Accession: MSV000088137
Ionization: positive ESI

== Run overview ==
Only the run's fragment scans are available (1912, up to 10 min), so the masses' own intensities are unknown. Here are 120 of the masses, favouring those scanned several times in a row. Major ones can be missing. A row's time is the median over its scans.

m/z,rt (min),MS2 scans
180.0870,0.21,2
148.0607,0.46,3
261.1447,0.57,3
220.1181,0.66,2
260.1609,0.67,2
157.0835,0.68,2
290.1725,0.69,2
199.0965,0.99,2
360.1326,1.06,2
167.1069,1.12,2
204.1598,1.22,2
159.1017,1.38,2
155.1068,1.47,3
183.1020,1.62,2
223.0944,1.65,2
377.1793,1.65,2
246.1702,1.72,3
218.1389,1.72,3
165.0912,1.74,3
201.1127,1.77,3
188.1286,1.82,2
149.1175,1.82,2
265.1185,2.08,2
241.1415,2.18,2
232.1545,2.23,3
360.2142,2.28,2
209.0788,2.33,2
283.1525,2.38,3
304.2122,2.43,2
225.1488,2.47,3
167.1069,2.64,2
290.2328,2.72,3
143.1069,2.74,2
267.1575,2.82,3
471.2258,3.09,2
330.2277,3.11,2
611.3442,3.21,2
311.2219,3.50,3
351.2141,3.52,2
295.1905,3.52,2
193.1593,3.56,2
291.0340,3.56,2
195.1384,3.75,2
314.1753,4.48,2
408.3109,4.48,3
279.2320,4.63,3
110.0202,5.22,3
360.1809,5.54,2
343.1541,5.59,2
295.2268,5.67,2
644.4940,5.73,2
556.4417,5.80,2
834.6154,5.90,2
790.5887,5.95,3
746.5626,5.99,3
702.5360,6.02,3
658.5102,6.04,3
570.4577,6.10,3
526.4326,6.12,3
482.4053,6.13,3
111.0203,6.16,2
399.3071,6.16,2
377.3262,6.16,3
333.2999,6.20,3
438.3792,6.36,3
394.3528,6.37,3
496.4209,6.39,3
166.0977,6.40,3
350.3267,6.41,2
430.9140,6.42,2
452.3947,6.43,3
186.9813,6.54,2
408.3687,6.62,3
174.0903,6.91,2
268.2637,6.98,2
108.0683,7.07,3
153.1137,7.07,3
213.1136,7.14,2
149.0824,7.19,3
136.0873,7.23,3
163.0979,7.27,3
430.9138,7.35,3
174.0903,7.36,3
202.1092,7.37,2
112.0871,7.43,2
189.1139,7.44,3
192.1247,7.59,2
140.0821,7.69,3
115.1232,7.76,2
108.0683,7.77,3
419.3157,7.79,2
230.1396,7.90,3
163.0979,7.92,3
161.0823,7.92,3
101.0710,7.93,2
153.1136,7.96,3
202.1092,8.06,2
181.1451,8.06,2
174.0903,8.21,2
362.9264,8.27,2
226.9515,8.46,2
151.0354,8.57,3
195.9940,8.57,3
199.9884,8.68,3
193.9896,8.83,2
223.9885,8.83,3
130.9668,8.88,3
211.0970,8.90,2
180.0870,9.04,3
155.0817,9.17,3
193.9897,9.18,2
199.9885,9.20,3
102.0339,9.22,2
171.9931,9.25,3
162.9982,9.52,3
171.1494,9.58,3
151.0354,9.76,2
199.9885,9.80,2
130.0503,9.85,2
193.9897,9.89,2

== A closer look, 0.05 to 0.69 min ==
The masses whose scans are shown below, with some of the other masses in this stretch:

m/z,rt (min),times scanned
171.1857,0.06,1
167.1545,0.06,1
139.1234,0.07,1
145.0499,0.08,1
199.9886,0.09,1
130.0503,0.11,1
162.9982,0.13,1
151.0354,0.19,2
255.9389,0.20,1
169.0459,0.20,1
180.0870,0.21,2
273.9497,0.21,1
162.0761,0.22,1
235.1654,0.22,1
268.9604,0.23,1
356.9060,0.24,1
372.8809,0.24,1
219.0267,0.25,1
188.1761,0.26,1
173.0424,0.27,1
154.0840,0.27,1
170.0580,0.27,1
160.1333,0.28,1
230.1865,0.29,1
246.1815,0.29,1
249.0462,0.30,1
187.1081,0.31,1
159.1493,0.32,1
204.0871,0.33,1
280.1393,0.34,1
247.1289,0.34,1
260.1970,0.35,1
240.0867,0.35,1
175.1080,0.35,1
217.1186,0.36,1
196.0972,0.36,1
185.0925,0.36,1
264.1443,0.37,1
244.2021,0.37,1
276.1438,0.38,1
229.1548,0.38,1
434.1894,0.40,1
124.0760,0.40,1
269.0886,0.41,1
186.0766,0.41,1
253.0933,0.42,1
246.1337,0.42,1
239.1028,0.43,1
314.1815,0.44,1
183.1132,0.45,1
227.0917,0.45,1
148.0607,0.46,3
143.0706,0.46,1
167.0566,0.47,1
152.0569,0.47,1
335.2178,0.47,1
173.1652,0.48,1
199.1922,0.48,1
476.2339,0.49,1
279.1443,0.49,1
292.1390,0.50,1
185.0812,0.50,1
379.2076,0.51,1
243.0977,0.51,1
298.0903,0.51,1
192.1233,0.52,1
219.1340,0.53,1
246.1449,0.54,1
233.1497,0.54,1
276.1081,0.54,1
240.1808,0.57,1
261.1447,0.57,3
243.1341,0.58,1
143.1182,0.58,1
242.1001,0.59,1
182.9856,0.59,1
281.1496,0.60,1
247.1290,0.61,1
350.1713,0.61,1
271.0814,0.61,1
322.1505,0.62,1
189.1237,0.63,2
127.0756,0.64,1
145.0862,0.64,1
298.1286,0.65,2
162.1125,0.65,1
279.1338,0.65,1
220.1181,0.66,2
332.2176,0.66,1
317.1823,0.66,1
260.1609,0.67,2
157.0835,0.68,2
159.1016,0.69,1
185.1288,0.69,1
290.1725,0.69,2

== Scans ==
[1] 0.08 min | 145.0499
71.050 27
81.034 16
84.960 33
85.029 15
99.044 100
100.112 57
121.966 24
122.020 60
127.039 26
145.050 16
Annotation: Ion formula C6H9O4+; adduct and structure open.
Peak assignments: 71.050 C4H7O+; 81.034 C5H5O+; 85.029 C4H5O2+; 99.044 C5H7O2+; 127.039 C6H7O3+; 145.050 precursor

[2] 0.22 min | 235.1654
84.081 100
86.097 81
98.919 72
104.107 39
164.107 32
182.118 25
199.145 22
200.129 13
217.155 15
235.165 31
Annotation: C10H23N2O4+; most likely C10H22N2O4 as [M+H]+. No structure assigned. Class: Organooxygen compounds.
Peak assignments: 84.081 C5H10N+; 86.097 C5H12N+; 104.107 C5H14NO+; 164.107 C10H14NO+; 182.118 C10H16NO2+; 199.145 C10H19N2O2+; 200.129 C10H18NO3+; 217.155 C10H21N2O3+; 235.165 precursor
Ranked candidates for C10H22N2O4 [M+H]+: 1-(5-aminopentylamino)-3,4,5-trihydroxypentan-2-one, NCCCCCNCC(=O)C(O)C(O)CO 0.39; NCCCCCNCC1OC(O)C(O)C1O (in silico) 0.03; other 0.58

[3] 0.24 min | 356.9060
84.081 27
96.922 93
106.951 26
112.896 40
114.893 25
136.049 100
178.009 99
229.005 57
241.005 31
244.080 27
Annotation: By mass alone: 84.081 C5H10N+.

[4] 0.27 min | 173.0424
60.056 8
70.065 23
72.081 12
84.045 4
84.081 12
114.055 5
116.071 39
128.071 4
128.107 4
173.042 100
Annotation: Not annotated.

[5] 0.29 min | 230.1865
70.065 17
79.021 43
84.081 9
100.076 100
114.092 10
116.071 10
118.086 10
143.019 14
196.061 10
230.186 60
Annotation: C11H24N3O2+; most likely C11H23N3O2 as [M+H]+. No structure assigned.
Peak assignments: 70.065 C4H8N+; 84.081 C5H10N+; 100.076 C5H10NO+; 114.092 C6H12NO+; 116.071 C5H10NO2+; 118.086 C5H12NO2+; 230.186 precursor

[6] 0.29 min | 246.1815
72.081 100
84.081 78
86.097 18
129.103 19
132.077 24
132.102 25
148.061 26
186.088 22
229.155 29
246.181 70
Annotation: C11H24N3O3+; most likely C11H23N3O3 as [M+H]+. No structure assigned. Class: Carboxylic acids and derivatives.
Peak assignments: 72.081 C4H10N+; 84.081 C5H10N+; 86.097 C5H12N+; 129.103 C6H13N2O+; 132.077 C4H10N3O2+; 132.102 C6H14NO2+; 229.155 C11H21N2O3+; 246.181 precursor
Ranked candidates for C11H23N3O3 [M+H]+: N8-succinylspermidine, NCCCNCCCCNC(=O)CCC(=O)O 0.45; other 0.55

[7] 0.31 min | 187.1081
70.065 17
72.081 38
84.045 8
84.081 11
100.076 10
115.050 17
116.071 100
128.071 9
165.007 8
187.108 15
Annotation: C8H15N2O3+; most likely C8H14N2O3 as [M+H]+. No structure assigned. Class: Carboxylic acids and derivatives.
Peak assignments: 70.065 C4H8N+; 72.081 C4H10N+; 84.045 C4H6NO+; 84.081 C5H10N+; 100.076 C5H10NO+; 115.050 C4H7N2O2+; 116.071 C5H10NO2+; 128.071 C6H10NO2+; 187.108 precursor
Ranked candidates for C8H14N2O3 [M+H]+: Alanyl-proline, CC(N)C(=O)N1CCCC1C(=O)O 0.47; 1-[2-(methylamino)acetyl]pyrrolidine-2-carboxylic acid, CNCC(=O)N1CCCC1C(=O)O 0.04; other 0.49

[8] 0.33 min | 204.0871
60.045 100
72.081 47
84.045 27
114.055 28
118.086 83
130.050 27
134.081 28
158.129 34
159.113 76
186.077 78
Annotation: Ion formula C8H14NO5+; adduct and structure open.
Peak assignments: 60.045 C2H6NO+; 72.081 C4H10N+; 84.045 C4H6NO+; 114.055 C5H8NO2+; 118.086 C5H12NO2+; 130.050 C5H8NO3+; 134.081 C5H12NO3+; 186.077 C8H12NO4+

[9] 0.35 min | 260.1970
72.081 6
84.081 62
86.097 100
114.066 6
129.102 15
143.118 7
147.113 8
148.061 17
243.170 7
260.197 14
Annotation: C12H26N3O3+; most likely C12H25N3O3 as [M+H]+. No structure assigned. Class: Carboxylic acids and derivatives.
Peak assignments: 72.081 C4H10N+; 84.081 C5H10N+; 86.097 C5H12N+; 114.066 C4H8N3O+; 129.102 C6H13N2O+; 143.118 C7H15N2O+; 147.113 C6H15N2O2+; 243.170 C12H23N2O3+; 260.197 precursor
Ranked candidates for C12H25N3O3 [M+H]+: isoleucyl-lysine, CCC(C)C(N)C(=O)NC(CCCCN)C(=O)O 0.17; leucyllysine, CC(C)CC(N)C(=O)NC(CCCCN)C(=O)O 0.10; H-Lys-Leu-OH, CC(C)CC(NC(=O)C(N)CCCCN)C(=O)O 0.04; Lysyl-Isoleucine, CCC(C)C(NC(=O)C(N)CCCCN)C(=O)O 0.04; other 0.65

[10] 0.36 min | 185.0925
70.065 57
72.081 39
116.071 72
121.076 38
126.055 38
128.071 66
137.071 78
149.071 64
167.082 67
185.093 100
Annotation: C8H13N2O3+; most likely C8H12N2O3 as [M+H]+. No structure assigned.
Peak assignments: 70.065 C4H8N+; 72.081 C4H10N+; 116.071 C5H10NO2+; 121.076 C7H9N2+; 126.055 C6H8NO2+; 128.071 C6H10NO2+; 137.071 C7H9N2O+; 149.071 C8H9N2O+; 167.082 C8H11N2O2+; 185.093 precursor

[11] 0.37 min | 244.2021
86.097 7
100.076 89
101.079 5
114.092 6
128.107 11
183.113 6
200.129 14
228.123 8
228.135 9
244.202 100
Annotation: C12H26N3O2+; most likely C12H25N3O2 as [M+H]+. No structure assigned. Class: Carboxylic acids and derivatives.
Peak assignments: 86.097 C5H12N+; 100.076 C5H10NO+; 114.092 C6H12NO+; 128.107 C7H14NO+; 244.202 precursor
Ranked candidates for C12H25N3O2 [M+H]+: CCC(=O)NCCCCNCCCNC(C)=O (in silico) 0.17; CCC(=O)NCCCNCCCCNC(C)=O (in silico) 0.04; other 0.79

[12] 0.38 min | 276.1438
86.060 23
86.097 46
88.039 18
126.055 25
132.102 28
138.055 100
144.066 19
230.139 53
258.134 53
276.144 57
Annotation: Ion formula C12H22NO6+; adduct and structure open. This scan alone may not settle the call.
Peak assignments: 86.060 C4H8NO+; 86.097 C5H12N+; 88.039 C3H6NO2+; 126.055 C6H8NO2+; 132.102 C6H14NO2+; 138.055 C7H8NO2+; 144.066 C6H10NO3+; 230.139 C11H20NO4+; 258.134 C12H20NO5+; 276.144 precursor

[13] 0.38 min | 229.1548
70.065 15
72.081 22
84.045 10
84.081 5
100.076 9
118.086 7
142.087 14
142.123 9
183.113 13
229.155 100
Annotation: Ion formula C11H21N2O3+; adduct and structure open.
Peak assignments: 70.065 C4H8N+; 72.081 C4H10N+; 84.045 C4H6NO+; 84.081 C5H10N+; 100.076 C5H10NO+; 118.086 C5H12NO2+; 142.087 C7H12NO2+; 142.123 C8H16NO+; 183.113 C9H15N2O2+; 229.155 precursor

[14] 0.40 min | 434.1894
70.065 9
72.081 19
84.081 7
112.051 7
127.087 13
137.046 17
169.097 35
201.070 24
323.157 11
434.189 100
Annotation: C17H32N5O4S2+; most likely C17H31N5O4S2 as [M+H]+. No structure assigned. This scan alone may not settle the call.
Peak assignments: 70.065 C4H8N+; 72.081 C4H10N+; 84.081 C5H10N+; 112.051 C4H6N3O+; 127.087 C6H11N2O+; 169.097 C8H13N2O2+; 323.157 C12H27N4O2S2+; 434.189 precursor

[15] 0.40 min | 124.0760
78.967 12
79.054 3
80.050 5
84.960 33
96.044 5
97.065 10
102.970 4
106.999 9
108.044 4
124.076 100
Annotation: Ion formula C7H10NO+; adduct and structure open. This scan alone may not settle the call.

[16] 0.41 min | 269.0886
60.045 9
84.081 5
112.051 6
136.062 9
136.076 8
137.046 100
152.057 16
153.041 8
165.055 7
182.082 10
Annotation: Tentatively Inosine, O=c1nc[nH]c2c1ncn2C1OC(CO)C(O)C1O (C10H12N4O5, [M+H]+).
Peak assignments: 60.045 C2H6NO+; 84.081 C5H10N+; 112.051 C4H6N3O+; 136.076 C8H10NO+; 137.046 C5H5N4O+; 153.041 C5H5N4O2+; 182.082 C9H12NO3+
Ranked candidates for C10H12N4O5 [M+H]+: Inosine, O=c1nc[nH]c2c1ncn2C1OC(CO)C(O)C1O 0.67; Allopurinol riboside, OCC1OC(n2ncc3c(O)ncnc32)C(O)C1O 0.04; other 0.29

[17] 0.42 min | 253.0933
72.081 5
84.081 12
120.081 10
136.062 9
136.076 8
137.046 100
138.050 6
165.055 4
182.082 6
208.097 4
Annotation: Likely Deoxyinosine, O=c1[nH]cnc2c1ncn2C1CC(O)C(CO)O1 or a close isomer (C10H12N4O4, [M+H]+). Class: Purine nucleosides.
Peak assignments: 72.081 C4H10N+; 84.081 C5H10N+; 120.081 C8H10N+; 136.076 C8H10NO+; 137.046 C5H5N4O+; 182.082 C9H12NO3+
Ranked candidates for C10H12N4O4 [M+H]+: Deoxyinosine, O=c1[nH]cnc2c1ncn2C1CC(O)C(CO)O1 0.36; other 0.64

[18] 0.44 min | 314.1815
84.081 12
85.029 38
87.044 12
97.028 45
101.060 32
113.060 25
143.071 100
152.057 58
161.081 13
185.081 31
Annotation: C12H28NO8+; most likely C12H24O8 as [M+NH4]+. No structure assigned.
Peak assignments: 85.029 C4H5O2+; 87.044 C4H7O2+; 97.028 C5H5O2+; 101.060 C5H9O2+; 113.060 C6H9O2+; 143.071 C7H11O3+; 161.081 C7H13O4+; 185.081 C9H13O4+

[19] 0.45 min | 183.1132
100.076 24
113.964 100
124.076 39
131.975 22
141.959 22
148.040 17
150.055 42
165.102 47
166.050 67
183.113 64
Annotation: Ion formula probably C9H15N2O2+. This ion alone may not settle the call.

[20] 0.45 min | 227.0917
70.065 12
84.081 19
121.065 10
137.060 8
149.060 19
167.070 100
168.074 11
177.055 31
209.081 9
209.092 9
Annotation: Mass differences fit C2H4O2 to 167.070. By mass alone: 137.060 C8H9O2+, 121.065 C8H9O+, 84.081 C5H10N+, 70.065 C4H8N+.

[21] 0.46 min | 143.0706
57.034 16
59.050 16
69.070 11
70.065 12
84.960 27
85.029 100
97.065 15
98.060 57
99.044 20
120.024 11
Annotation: Mass differences fit CH2O2 to 97.065, C2H2O3 to 69.070. By mass alone: 99.044 C5H7O2+, 98.060 C5H8NO+, 97.065 C6H9O+, 85.029 C4H5O2+, 70.065 C4H8N+, 69.070 C5H9+, 59.050 C3H7O+, 57.034 C3H5O+.

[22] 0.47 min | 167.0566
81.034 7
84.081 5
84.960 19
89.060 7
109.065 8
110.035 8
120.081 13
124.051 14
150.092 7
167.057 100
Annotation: Ion formula C6H7N4O2+; adduct and structure open. This scan alone may not settle the call.

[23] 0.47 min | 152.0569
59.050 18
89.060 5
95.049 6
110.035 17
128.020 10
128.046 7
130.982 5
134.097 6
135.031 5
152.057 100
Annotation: Ion formula C5H6N5O+; adduct and structure open.

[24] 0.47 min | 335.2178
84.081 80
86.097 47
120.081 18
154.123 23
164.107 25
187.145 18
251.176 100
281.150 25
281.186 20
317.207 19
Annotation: C15H31N2O6+; most likely C15H30N2O6 as [M+H]+. No structure assigned.
Peak assignments: 84.081 C5H10N+; 86.097 C5H12N+; 120.081 C8H10N+; 154.123 C9H16NO+; 164.107 C10H14NO+; 187.145 C9H19N2O2+; 251.176 C14H23N2O2+; 281.186 C15H25N2O3+; 317.207 C15H29N2O5+

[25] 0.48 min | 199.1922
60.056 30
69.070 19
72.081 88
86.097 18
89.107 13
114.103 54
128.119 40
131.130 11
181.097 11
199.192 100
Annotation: Tentatively 1-(4-aminobutyl)-2-(3-methylbut-2-enyl)guanidine, CC(C)=CCNC(=N)NCCCCN (C10H22N4, [M+H]+). Class: Organonitrogen compounds.
Peak assignments: 69.070 C5H9+; 72.081 C4H10N+; 86.097 C5H12N+; 89.107 C4H13N2+; 114.103 C5H12N3+; 128.119 C6H14N3+; 131.130 C5H15N4+; 199.192 precursor
Ranked candidates for C10H22N4 [M+H]+: 1-(4-aminobutyl)-2-(3-methylbut-2-enyl)guanidine, CC(C)=CCNC(=N)NCCCCN 0.52; C=CC(C)(C)NC(=N)NCCCCN (in silico) 0.04; other 0.44

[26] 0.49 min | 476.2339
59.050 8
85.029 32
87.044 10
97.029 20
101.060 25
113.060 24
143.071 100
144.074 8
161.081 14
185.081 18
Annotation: C18H38NO13+; most likely C18H34O13 as [M+NH4]+. No structure assigned.
Peak assignments: 59.050 C3H7O+; 85.029 C4H5O2+; 87.044 C4H7O2+; 97.029 C5H5O2+; 101.060 C5H9O2+; 113.060 C6H9O2+; 143.071 C7H11O3+; 161.081 C7H13O4+; 185.081 C9H13O4+

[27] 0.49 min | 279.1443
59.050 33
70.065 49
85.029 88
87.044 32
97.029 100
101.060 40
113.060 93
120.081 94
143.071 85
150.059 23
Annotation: By mass alone: 143.071 C7H11O3+, 120.081 C8H10N+, 113.060 C6H9O2+, 101.060 C5H9O2+, 87.044 C4H7O2+, 85.029 C4H5O2+, 70.065 C4H8N+, 59.050 C3H7O+.

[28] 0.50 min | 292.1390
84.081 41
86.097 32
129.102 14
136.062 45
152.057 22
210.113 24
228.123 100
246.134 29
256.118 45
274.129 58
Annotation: C12H22NO7+; most likely C12H21NO7 as [M+H]+. No structure assigned.
Peak assignments: 84.081 C5H10N+; 86.097 C5H12N+; 210.113 C11H16NO3+; 228.123 C11H18NO4+; 246.134 C11H20NO5+; 256.118 C12H18NO5+; 274.129 C12H20NO6+

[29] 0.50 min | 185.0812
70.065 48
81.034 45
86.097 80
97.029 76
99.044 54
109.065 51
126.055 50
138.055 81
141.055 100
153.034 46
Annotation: By mass alone: 141.055 C7H9O3+, 138.055 C7H8NO2+, 126.055 C6H8NO2+, 109.065 C7H9O+, 99.044 C5H7O2+, 97.029 C5H5O2+, 81.034 C5H5O+.

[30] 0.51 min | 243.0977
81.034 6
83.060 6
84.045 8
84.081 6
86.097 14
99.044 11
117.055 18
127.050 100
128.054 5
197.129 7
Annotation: [M+H]+ of C10H14N2O5. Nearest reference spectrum Thymidine, Cc1cn(C2CC(O)C(CO)O2)c(=O)[nH]c1=O; the fit is partial, so an isomer is as likely. (Nucleosides, nucleotides, and analogues > Pyrimidine nucleosides).
Peak assignments: 81.034 C5H5O+; 84.045 C4H6NO+; 99.044 C5H7O2+; 117.055 C5H9O3+; 127.050 C5H7N2O2+

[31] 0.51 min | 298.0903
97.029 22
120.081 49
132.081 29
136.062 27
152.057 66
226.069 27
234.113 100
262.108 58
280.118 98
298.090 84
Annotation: By mass alone: 136.062 C5H6N5+, 132.081 C9H10N+, 120.081 C8H10N+, 97.029 C5H5O2+.

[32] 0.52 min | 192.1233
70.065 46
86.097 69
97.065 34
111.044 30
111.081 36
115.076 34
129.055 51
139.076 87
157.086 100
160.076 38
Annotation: Ion formula C8H18NO4+; adduct and structure open.
Peak assignments: 97.065 C6H9O+; 111.044 C6H7O2+; 111.081 C7H11O+; 115.076 C6H11O2+; 129.055 C6H9O3+; 139.076 C8H11O2+; 157.086 C8H13O3+

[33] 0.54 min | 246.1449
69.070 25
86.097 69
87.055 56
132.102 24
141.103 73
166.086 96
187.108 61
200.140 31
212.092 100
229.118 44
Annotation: C10H20N3O4+; most likely C10H19N3O4 as [M+H]+. No structure assigned. Class: Carboxylic acids and derivatives.
Peak assignments: 69.070 C5H9+; 86.097 C5H12N+; 87.055 C3H7N2O+; 132.102 C6H14NO2+; 141.103 C7H13N2O+; 166.086 C9H12NO2+; 187.108 C8H15N2O3+; 200.140 C9H18N3O2+; 229.118 C10H17N2O4+
Ranked candidates for C10H19N3O4 [M+H]+: Asparaginyl-Isoleucine, CCC(C)C(NC(=O)C(N)CC(N)=O)C(=O)O 0.18; Asn-Leu, CC(C)CC(NC(=O)C(N)CC(N)=O)C(=O)O 0.04; other 0.78

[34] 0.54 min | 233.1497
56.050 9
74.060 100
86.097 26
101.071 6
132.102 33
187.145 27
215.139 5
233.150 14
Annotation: C10H21N2O4+; most likely C10H20N2O4 as [M+H]+. No structure assigned. Class: Carboxylic acids and derivatives.
Peak assignments: 56.050 C3H6N+; 74.060 C3H8NO+; 86.097 C5H12N+; 101.071 C4H9N2O+; 132.102 C6H14NO2+; 187.145 C9H19N2O2+; 215.139 C10H19N2O3+; 233.150 precursor

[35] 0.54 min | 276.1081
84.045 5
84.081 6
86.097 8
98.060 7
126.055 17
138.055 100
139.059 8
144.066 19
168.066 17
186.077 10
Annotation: Likely N-Acetylmuramic Acid, CC(=O)NC1C(O)OC(CO)C(O)C1OC(C)C(=O)O (C11H19NO8, [M+H-H2O]+). Class: Organooxygen compounds.
Peak assignments: 84.045 C4H6NO+; 84.081 C5H10N+; 86.097 C5H12N+; 98.060 C5H8NO+; 126.055 C6H8NO2+; 138.055 C7H8NO2+; 144.066 C6H10NO3+; 168.066 C8H10NO3+; 186.077 C8H12NO4+
Ranked candidates: N-Acetylmuramic Acid, CC(=O)NC1C(O)OC(CO)C(O)C1OC(C)C(=O)O as [M+H-H2O]+ 0.75; CC(O)=NC1C2OCC(O2)C(O)C1OC(C)C(=O)O as [M+H]+ 0.13; other 0.12

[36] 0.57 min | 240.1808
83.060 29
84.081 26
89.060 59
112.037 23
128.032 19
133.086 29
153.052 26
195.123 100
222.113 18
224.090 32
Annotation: Ion formula C10H26NO5+; adduct and structure open. This scan alone may not settle the call.

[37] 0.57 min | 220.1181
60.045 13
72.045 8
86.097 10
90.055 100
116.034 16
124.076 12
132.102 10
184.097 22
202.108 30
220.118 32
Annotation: C9H17NO5, seen as [M+H]+. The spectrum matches pantothenic acid, CC(C)(CO)C(O)C(=O)NCCC(=O)O (MSI level 2). Compound class: Organic oxygen compounds > Organooxygen compounds.
Peak assignments: 72.045 C3H6NO+; 86.097 C5H12N+; 90.055 C3H8NO2+; 116.034 C4H6NO3+ (*C(=O)NCCC(=O)O); 124.076 C7H10NO+; 184.097 C9H14NO3+; 202.108 C9H16NO4+; 220.118 precursor

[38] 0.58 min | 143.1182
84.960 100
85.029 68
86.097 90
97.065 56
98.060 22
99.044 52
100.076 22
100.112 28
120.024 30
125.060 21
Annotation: C7H15N2O+; most likely C7H14N2O as [M+H]+. No structure assigned.
Peak assignments: 86.097 C5H12N+; 97.065 C6H9O+; 98.060 C5H8NO+; 100.076 C5H10NO+; 100.112 C6H14N+

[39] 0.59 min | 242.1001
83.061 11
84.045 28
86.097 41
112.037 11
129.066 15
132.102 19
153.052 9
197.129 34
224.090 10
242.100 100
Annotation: Elutes with scan 37, and together they fit one molecule, C9H17NO5, as [M+H]+ there and [M+Na]+ here. Tentatively pantothenic acid, CC(C)(CO)C(O)C(=O)NCCC(=O)O (C9H17NO5, [M+Na]+).
Peak assignments: 84.045 C4H6NO+; 86.097 C5H12N+; 112.037 C3H7NNaO2+; 132.102 C6H14NO2+; 153.052 C6H10NaO3+; 224.090 C9H15NNaO4+; 242.100 precursor
Ranked candidates for C9H17NO5 [M+Na]+: pantothenic acid, CC(C)(CO)C(O)C(=O)NCCC(=O)O 0.60; other 0.40

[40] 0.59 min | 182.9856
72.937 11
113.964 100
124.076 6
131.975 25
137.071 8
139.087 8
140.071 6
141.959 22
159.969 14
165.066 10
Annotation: Reads as inorganic or metal-containing ion.

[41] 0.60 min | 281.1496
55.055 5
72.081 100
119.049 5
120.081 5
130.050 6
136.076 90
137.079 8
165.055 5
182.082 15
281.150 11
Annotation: Formula C14H20N2O4, ion [M+H]+. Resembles Val-Tyr (CC(C)C(N)C(=O)NC(Cc1ccc(O)cc1)C(=O)O) but not peak for peak; possibly an isomer. Alternative with the same formula: Tyrosyl-Valine (CC(C)C(NC(=O)C(N)Cc1ccc(O)cc1)C(=O)O). Belongs to Organic acids and derivatives / Carboxylic acids and derivatives.
Peak assignments: 55.055 C4H7+; 72.081 C4H10N+; 119.049 C8H7O+; 136.076 C8H10NO+; 165.055 C9H9O3+; 182.082 C9H12NO3+; 281.150 precursor

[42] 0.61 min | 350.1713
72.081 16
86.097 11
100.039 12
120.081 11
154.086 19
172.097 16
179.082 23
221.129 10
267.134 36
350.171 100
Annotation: Mass differences fit C5H7NO3 to 221.129. Candidate ion formulas, none certain: C17H24N3O5+ 0.76. Top candidate: [M+H]+ of C17H23N3O5. Under C17H24N3O5+: fragment formulas: 267.134 C13H19N2O4+, 221.129 C12H17N2O2+, 179.082 C9H11N2O2+, 172.097 C8H14NO3+, 154.086 C8H12NO2+, 120.081 C8H10N+, 100.039 C4H6NO2+, 86.097 C5H12N+, 72.081 C4H10N+.

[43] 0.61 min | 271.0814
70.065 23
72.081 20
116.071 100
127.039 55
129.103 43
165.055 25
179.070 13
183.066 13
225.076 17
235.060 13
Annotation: Mass differences fit 2 H2O to 235.060, CH2O2 to 225.076. By mass alone: 127.039 C6H7O3+, 116.071 C5H10NO2+, 70.065 C4H8N+.

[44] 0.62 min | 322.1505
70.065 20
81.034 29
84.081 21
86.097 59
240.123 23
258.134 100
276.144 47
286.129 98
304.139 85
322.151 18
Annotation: C13H24NO8+; most likely C13H23NO8 as [M+H]+. No structure assigned. Class: Carboxylic acids and derivatives.
Peak assignments: 70.065 C4H8N+; 81.034 C5H5O+; 84.081 C5H10N+; 86.097 C5H12N+; 240.123 C12H18NO4+; 258.134 C12H20NO5+; 276.144 C12H22NO6+; 286.129 C13H20NO6+; 304.139 C13H22NO7+; 322.151 precursor

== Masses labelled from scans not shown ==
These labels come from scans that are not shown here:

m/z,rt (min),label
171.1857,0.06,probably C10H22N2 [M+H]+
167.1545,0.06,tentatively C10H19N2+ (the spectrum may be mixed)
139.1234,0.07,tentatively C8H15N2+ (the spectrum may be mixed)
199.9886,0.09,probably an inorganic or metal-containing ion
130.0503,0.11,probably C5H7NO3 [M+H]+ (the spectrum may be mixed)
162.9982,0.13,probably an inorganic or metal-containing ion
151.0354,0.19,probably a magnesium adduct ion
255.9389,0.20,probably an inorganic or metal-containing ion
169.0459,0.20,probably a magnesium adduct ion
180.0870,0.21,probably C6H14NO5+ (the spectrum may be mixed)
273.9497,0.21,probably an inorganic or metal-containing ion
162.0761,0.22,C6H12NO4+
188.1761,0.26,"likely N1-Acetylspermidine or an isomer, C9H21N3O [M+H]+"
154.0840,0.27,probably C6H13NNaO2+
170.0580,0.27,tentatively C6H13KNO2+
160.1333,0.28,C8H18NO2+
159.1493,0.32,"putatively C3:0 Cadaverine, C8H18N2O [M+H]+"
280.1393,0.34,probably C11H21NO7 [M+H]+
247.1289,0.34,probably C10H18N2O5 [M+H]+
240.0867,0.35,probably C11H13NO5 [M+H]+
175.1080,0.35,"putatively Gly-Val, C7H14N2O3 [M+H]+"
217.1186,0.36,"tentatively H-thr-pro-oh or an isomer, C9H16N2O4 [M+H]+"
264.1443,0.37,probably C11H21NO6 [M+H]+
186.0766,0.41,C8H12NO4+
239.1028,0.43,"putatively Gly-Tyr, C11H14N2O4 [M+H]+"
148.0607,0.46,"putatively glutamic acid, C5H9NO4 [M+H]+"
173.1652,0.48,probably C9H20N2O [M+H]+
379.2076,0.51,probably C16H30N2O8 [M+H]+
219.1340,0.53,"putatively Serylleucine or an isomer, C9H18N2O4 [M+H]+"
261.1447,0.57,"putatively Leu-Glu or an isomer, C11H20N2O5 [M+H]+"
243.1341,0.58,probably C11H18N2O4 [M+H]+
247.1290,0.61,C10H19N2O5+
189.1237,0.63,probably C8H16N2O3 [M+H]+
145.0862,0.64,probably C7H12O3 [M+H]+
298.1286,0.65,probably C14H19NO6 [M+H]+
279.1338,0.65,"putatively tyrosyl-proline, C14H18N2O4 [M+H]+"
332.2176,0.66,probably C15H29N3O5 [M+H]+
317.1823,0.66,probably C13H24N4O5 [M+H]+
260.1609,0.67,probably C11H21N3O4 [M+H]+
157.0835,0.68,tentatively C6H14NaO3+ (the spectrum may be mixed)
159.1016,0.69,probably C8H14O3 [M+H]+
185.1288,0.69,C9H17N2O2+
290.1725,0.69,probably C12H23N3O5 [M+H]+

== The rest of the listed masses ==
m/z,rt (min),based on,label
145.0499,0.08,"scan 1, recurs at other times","C6H9O4+ (perhaps background, or a peak's tail)"
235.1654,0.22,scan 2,probably C10H22N2O4 [M+H]+
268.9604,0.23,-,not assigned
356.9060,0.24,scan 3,not assigned
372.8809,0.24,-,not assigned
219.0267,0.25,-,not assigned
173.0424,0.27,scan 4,not assigned
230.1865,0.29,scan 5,probably C11H23N3O2 [M+H]+
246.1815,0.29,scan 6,probably C11H23N3O3 [M+H]+
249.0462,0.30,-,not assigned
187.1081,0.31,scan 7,probably C8H14N2O3 [M+H]+
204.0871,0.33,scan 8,C8H14NO5+
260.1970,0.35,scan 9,probably C12H25N3O3 [M+H]+
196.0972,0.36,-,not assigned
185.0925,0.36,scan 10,probably C8H12N2O3 [M+H]+
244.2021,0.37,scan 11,probably C12H25N3O2 [M+H]+
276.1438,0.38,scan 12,probably C12H22NO6+
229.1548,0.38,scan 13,C11H21N2O3+
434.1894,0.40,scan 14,probably C17H31N5O4S2 [M+H]+
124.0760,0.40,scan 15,probably C7H10NO+
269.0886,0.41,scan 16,"tentatively Inosine, C10H12N4O5 [M+H]+"
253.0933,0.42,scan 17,"likely Deoxyinosine or an isomer, C10H12N4O4 [M+H]+"
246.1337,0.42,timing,probably [M+H-H2O]+ of the molecule that gives 264.1443 (C11H21NO6)
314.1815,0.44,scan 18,probably C12H24O8 [M+NH4]+
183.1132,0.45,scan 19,tentatively C9H15N2O2+
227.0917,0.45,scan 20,not assigned
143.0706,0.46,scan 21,not assigned
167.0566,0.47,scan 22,probably C6H7N4O2+
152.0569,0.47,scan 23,probably C5H6N5O+
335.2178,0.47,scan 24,probably C15H30N2O6 [M+H]+
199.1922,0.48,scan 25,"tentatively 1-(4-aminobutyl)-2-(3-methylbut-2-enyl)guanidine, C10H22N4 [M+H]+"
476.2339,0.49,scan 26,probably C18H34O13 [M+NH4]+
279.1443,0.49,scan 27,not assigned
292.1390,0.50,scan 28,probably C12H21NO7 [M+H]+
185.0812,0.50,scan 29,not assigned
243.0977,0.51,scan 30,"tentatively Thymidine or an isomer, C10H14N2O5 [M+H]+"
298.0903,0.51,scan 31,not assigned
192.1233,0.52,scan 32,C8H18NO4+
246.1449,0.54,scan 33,probably C10H19N3O4 [M+H]+
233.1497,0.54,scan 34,probably C10H20N2O4 [M+H]+
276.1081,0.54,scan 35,"likely N-Acetylmuramic Acid, C11H19NO8 [M+H-H2O]+"
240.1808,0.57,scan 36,probably C10H26NO5+
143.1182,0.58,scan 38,probably C7H14N2O [M+H]+
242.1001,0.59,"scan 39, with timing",probably [M+Na]+ of the molecule that gives 220.1181 (putatively pantothenic acid)
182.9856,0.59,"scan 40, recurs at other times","probably an inorganic or metal-containing ion (perhaps background, or a peak's tail)"
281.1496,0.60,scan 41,"tentatively Val-Tyr or an isomer, C14H20N2O4 [M+H]+"
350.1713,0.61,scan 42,not assigned
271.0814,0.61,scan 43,not assigned
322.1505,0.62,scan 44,probably C13H23NO8 [M+H]+
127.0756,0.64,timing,probably [M+H-H2O]+ of the molecule that gives 145.0862 (C7H12O3)
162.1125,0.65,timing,probably [M+NH4]+ of the molecule that gives 145.0862 (C7H12O3)
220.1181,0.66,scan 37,"putatively pantothenic acid, C9H17NO5 [M+H]+"

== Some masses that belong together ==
- At 0.37 min, 2 masses probably come from one molecule, C11H21NO6: 264.1443 [M+H]+ and 246.1337 [M+H-H2O]+.
- At 0.64 min, 3 masses probably come from one molecule, C7H12O3: 145.0862 [M+H]+, 162.1125 [M+NH4]+ and 127.0756 [M+H-H2O]+.
- At 0.66 min, 2 masses probably come from one molecule, putatively pantothenic acid (C9H17NO5): 220.1181 [M+H]+ and 242.1001 [M+Na]+.